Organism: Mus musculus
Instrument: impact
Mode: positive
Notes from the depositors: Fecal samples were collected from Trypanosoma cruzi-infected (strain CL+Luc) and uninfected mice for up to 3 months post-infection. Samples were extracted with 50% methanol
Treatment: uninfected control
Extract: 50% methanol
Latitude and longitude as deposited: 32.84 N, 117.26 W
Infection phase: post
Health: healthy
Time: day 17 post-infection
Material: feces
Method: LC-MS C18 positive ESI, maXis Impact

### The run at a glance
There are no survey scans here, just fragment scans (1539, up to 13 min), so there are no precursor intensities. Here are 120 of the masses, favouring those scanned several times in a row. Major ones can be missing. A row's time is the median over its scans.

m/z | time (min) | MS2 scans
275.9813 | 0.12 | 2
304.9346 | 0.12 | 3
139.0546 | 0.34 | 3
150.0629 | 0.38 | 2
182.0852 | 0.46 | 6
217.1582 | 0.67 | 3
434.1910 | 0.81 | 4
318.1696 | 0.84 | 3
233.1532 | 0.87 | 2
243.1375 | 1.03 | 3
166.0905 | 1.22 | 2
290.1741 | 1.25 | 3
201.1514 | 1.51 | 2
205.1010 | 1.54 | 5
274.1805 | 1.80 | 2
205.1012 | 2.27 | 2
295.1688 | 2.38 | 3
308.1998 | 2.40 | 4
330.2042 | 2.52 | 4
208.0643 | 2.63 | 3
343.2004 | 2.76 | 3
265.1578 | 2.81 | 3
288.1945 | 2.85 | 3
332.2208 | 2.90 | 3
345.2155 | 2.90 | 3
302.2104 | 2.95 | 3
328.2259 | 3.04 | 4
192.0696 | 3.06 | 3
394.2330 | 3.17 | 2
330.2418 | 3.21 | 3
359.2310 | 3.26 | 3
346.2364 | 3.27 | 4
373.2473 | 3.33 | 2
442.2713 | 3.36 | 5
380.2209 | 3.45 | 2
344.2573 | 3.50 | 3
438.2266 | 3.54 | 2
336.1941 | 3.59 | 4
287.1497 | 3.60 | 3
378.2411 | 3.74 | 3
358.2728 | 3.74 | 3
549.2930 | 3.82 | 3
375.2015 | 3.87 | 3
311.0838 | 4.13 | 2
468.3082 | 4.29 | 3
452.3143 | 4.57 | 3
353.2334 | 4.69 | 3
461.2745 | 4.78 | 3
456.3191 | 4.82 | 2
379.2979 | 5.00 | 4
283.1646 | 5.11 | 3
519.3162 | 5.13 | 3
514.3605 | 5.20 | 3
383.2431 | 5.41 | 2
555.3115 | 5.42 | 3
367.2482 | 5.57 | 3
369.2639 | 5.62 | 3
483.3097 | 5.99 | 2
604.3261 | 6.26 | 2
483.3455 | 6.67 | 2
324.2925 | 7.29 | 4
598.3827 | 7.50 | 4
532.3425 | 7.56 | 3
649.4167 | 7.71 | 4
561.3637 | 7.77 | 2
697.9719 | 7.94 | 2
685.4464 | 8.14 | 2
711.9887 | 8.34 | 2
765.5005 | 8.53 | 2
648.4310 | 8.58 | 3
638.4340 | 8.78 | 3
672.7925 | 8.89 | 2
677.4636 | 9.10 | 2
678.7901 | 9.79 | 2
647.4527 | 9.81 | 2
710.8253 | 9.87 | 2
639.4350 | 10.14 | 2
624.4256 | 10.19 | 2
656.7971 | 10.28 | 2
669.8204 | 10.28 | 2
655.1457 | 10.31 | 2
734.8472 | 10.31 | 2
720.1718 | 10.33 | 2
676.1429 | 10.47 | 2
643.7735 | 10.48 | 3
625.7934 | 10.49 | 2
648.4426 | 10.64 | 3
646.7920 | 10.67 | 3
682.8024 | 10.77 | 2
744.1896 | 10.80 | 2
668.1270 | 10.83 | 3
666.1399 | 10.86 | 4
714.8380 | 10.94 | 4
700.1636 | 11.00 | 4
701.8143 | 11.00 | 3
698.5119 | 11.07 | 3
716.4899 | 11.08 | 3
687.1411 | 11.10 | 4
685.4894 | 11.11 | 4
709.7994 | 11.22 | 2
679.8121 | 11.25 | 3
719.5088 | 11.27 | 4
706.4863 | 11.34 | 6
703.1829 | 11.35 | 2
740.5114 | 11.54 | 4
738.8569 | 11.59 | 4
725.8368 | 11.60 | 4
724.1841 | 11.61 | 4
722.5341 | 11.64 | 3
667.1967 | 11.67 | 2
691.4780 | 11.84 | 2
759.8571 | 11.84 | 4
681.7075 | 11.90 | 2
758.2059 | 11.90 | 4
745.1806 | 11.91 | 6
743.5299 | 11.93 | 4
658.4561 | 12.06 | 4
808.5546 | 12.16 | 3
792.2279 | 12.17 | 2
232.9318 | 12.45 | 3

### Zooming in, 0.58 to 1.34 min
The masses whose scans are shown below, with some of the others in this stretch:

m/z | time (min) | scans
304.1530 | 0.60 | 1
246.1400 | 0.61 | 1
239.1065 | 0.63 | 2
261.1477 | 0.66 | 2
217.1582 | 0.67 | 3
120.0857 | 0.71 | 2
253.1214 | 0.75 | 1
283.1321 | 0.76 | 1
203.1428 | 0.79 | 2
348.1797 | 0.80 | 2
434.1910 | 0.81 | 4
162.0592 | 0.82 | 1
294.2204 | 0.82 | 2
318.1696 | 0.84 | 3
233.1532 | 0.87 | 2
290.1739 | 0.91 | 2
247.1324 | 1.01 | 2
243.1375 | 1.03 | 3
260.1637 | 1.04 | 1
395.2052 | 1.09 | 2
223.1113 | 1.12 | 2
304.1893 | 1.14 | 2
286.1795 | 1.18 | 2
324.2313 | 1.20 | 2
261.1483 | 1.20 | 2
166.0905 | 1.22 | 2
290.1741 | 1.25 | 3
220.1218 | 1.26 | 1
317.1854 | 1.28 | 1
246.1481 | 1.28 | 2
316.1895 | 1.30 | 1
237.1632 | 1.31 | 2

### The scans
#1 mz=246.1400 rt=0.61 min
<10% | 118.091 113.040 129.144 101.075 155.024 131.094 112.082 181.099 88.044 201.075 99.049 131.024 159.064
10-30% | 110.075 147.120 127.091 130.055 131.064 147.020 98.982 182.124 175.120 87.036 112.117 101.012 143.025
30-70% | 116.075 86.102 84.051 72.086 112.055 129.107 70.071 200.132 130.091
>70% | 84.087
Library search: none. Formula: undetermined. Neutral losses: CH2O2 + H2O to 182.124, C6H10O5 to 84.087.

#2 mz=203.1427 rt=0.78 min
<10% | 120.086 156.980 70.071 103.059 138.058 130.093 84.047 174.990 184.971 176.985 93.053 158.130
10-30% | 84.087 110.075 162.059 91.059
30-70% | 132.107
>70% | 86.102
Ion C9H19N2O3+, likely [M+H]+ of C9H18N2O3; structure open. Some main peaks are unassigned, so the spectrum may be mixed.

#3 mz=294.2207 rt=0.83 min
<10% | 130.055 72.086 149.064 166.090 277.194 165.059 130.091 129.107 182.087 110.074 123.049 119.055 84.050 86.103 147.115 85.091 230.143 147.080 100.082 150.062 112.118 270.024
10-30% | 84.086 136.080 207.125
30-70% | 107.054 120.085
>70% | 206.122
Best ion formula, uncertain: C16H28N3O2+. This scan alone may not settle the call. Some main peaks are unassigned, so the spectrum may be mixed.

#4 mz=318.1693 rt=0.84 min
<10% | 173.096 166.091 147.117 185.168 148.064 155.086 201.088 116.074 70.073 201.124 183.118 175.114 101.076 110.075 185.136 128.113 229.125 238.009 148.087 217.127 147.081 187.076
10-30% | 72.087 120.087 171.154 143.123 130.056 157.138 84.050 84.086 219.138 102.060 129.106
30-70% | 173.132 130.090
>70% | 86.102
Best ion formula, uncertain: C13H24N3O6+. This scan alone may not settle the call. Some main peaks are unassigned, so the spectrum may be mixed.

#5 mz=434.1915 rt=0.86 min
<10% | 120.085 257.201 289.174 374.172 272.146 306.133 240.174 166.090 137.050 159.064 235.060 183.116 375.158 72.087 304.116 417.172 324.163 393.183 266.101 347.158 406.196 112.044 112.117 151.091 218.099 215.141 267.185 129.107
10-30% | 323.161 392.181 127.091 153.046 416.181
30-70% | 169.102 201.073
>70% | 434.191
Ion C17H32N5O4S2+, likely [M+H]+ of C17H31N5O4S2; structure open.
Peak formulas, by exact mass: 120.085: C5H14NS+ | 151.091: C5H15N2OS+ | 166.090: C6H16NO2S+ | 169.102: C13H13+ | 183.116: C14H15+ | 201.073: C13H13S+ | 215.141: C10H19N2O3+ | 266.101: C9H20N3O2S2+ (loss of C8H12N2O2) | 306.133: C12H24N3O2S2+ (loss of C5H8N2O2) | 323.161: C12H27N4O2S2+ (loss of C5H5NO2) | 374.172: C15H28N5O2S2+ (loss of C2H4O2) | 392.181: C15H30N5O3S2+ (loss of C2H2O) | 406.196: C16H32N5O3S2+ (loss of CO) | 416.181: C17H30N5O3S2+ (loss of H2O) | 434.191: C17H32N5O4S2+ precursor

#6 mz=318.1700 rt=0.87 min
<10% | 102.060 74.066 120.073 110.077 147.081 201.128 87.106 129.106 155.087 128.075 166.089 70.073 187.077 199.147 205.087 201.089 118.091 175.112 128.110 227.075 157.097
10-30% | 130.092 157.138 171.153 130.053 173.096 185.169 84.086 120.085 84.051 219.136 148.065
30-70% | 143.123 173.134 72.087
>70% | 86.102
Best ion formula, uncertain: C13H24N3O6+. This scan alone may not settle the call. Some main peaks are unassigned, so the spectrum may be mixed.

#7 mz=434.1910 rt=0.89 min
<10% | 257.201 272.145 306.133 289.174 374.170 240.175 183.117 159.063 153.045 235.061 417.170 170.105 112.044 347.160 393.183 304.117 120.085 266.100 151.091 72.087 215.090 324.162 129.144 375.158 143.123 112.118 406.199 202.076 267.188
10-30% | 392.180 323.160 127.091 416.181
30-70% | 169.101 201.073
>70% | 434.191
Ion C17H32N5O4S2+, likely [M+H]+ of C17H31N5O4S2; structure open.
Peak formulas, by exact mass: 120.085: C5H14NS+ | 151.091: C5H15N2OS+ | 169.101: C13H13+ | 183.117: C14H15+ | 215.090: C14H15S+ | 267.188: C10H27N4O2S+ (loss of C7H5NO2S) | 272.145: C12H22N3O2S+ (loss of C5H10N2O2S) | 289.174: C12H25N4O2S+ (loss of C5H7NO2S) | 304.117: C12H22N3O2S2+ (loss of C5H10N2O2) | 306.133: C12H24N3O2S2+ (loss of C5H8N2O2) | 323.160: C12H27N4O2S2+ (loss of C5H5NO2) | 347.160: C14H27N4O2S2+ (loss of C3H5NO2) | 374.170: C15H28N5O2S2+ (loss of C2H4O2) | 392.180: C15H30N5O3S2+ (loss of C2H2O) | 406.199: C16H32N5O3S2+ (loss of CO) | 416.181: C17H30N5O3S2+ (loss of H2O) | 434.191: C17H32N5O4S2+ precursor

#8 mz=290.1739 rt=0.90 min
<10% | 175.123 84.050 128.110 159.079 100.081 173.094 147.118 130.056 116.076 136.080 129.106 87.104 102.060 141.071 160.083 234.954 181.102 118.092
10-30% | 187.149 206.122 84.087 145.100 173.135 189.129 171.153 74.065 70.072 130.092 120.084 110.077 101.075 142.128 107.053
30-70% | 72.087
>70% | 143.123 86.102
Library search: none. Formula: undetermined.

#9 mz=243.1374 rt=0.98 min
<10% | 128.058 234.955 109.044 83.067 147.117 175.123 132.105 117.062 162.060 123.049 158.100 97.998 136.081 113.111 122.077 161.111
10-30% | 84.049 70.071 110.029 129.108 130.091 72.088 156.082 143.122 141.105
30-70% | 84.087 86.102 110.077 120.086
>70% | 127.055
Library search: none. Formula: undetermined.

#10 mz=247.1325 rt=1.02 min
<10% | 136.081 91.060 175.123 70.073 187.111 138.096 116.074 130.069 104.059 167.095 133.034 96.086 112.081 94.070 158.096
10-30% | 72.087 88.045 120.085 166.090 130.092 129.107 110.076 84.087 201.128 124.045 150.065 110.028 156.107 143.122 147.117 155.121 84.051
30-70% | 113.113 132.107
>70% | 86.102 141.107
Best ion formula, uncertain: C10H19N2O5+. This spectrum alone may not be enough to confirm it. Some main peaks are unassigned, so the spectrum may be mixed.

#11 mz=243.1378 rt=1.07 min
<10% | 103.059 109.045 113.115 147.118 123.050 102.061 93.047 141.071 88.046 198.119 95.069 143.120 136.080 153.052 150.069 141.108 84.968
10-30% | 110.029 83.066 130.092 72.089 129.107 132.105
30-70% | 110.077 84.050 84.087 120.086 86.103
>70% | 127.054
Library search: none. Formula: undetermined.

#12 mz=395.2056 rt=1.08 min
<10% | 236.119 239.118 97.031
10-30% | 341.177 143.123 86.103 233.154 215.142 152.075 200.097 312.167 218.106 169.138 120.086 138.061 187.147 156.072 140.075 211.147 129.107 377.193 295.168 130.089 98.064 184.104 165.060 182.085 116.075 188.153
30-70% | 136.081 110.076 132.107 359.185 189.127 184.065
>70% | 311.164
Best ion formula, uncertain: C16H31N2O9+. This scan alone may not settle the call.

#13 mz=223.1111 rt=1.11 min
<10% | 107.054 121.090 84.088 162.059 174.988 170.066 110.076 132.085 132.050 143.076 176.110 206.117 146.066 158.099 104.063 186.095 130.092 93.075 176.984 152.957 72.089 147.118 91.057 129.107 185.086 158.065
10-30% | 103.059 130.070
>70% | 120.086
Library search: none. Ranked ion formulas (unconfirmed): C8H19N2O3S+, score 0.13.

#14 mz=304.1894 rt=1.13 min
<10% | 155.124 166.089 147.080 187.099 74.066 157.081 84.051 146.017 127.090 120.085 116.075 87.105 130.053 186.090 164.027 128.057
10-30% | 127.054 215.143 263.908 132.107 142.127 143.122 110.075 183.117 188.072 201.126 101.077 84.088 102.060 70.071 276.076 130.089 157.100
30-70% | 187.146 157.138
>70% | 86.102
Ion C13H26N3O5+, likely [M+H]+ of C13H25N3O5; structure open. Some main peaks are unassigned, so the spectrum may be mixed.

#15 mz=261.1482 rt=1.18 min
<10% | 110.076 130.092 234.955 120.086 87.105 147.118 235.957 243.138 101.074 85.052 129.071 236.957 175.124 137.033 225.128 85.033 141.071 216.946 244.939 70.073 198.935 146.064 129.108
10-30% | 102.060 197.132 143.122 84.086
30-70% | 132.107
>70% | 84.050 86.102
Best ion formula, uncertain: C11H21N2O5+. This scan alone may not settle the call. Some main peaks are unassigned, so the spectrum may be mixed.

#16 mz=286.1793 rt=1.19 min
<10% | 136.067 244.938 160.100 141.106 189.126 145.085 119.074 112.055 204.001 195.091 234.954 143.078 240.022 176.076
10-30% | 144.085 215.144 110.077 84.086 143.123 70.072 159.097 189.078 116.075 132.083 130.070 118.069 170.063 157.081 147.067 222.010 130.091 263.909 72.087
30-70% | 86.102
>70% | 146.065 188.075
Best ion formula, uncertain: C13H24N3O4+. Another ion of the same compound would help confirm this. Some main peaks are unassigned, so the spectrum may be mixed.

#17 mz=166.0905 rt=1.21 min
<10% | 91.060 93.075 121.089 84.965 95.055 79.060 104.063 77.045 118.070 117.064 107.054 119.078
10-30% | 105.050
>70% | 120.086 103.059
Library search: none. Ranked ion formulas (unconfirmed): C6H16NO2S+, score 0.62. The first would be C6H15NO2S as [M+H]+. Under C6H16NO2S+: assigned ions: 120.086 C5H14NS+, 103.059 C5H11S+. Neutral losses: CH2O2 to 120.086.

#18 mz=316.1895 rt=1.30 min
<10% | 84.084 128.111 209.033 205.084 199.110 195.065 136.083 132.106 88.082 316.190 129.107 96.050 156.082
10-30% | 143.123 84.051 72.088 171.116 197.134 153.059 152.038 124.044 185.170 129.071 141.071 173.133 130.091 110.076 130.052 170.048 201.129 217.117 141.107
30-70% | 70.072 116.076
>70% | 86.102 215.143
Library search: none. Formula: undetermined.

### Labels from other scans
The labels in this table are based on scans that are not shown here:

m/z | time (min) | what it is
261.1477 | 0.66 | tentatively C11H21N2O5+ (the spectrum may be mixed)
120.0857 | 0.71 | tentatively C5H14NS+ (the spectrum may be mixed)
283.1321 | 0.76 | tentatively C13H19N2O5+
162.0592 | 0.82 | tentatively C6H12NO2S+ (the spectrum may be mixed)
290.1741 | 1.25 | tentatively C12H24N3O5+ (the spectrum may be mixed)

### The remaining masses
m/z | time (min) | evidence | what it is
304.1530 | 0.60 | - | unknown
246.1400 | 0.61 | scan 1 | unknown
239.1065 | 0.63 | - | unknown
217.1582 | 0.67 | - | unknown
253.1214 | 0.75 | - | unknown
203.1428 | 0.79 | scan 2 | probably C9H18N2O3 [M+H]+ (the spectrum may be mixed)
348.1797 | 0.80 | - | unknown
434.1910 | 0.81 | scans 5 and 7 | probably C17H31N5O4S2 [M+H]+
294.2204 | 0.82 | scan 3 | tentatively C16H28N3O2+ (the spectrum may be mixed)
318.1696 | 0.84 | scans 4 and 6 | tentatively C13H24N3O6+ (the spectrum may be mixed)
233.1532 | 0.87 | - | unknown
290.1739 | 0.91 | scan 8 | unknown
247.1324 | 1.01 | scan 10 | tentatively C10H19N2O5+ (the spectrum may be mixed)
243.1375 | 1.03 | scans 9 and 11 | unknown
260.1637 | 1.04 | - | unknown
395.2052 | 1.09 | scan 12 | tentatively C16H31N2O9+
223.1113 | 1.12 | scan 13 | unknown
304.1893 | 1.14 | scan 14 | probably C13H25N3O5 [M+H]+ (the spectrum may be mixed)
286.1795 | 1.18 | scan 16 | tentatively C13H24N3O4+ (the spectrum may be mixed)
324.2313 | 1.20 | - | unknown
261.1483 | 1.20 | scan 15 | tentatively C11H21N2O5+ (the spectrum may be mixed)
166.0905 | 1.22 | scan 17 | unknown
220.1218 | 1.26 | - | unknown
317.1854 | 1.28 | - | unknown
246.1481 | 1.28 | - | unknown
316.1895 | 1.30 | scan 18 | unknown
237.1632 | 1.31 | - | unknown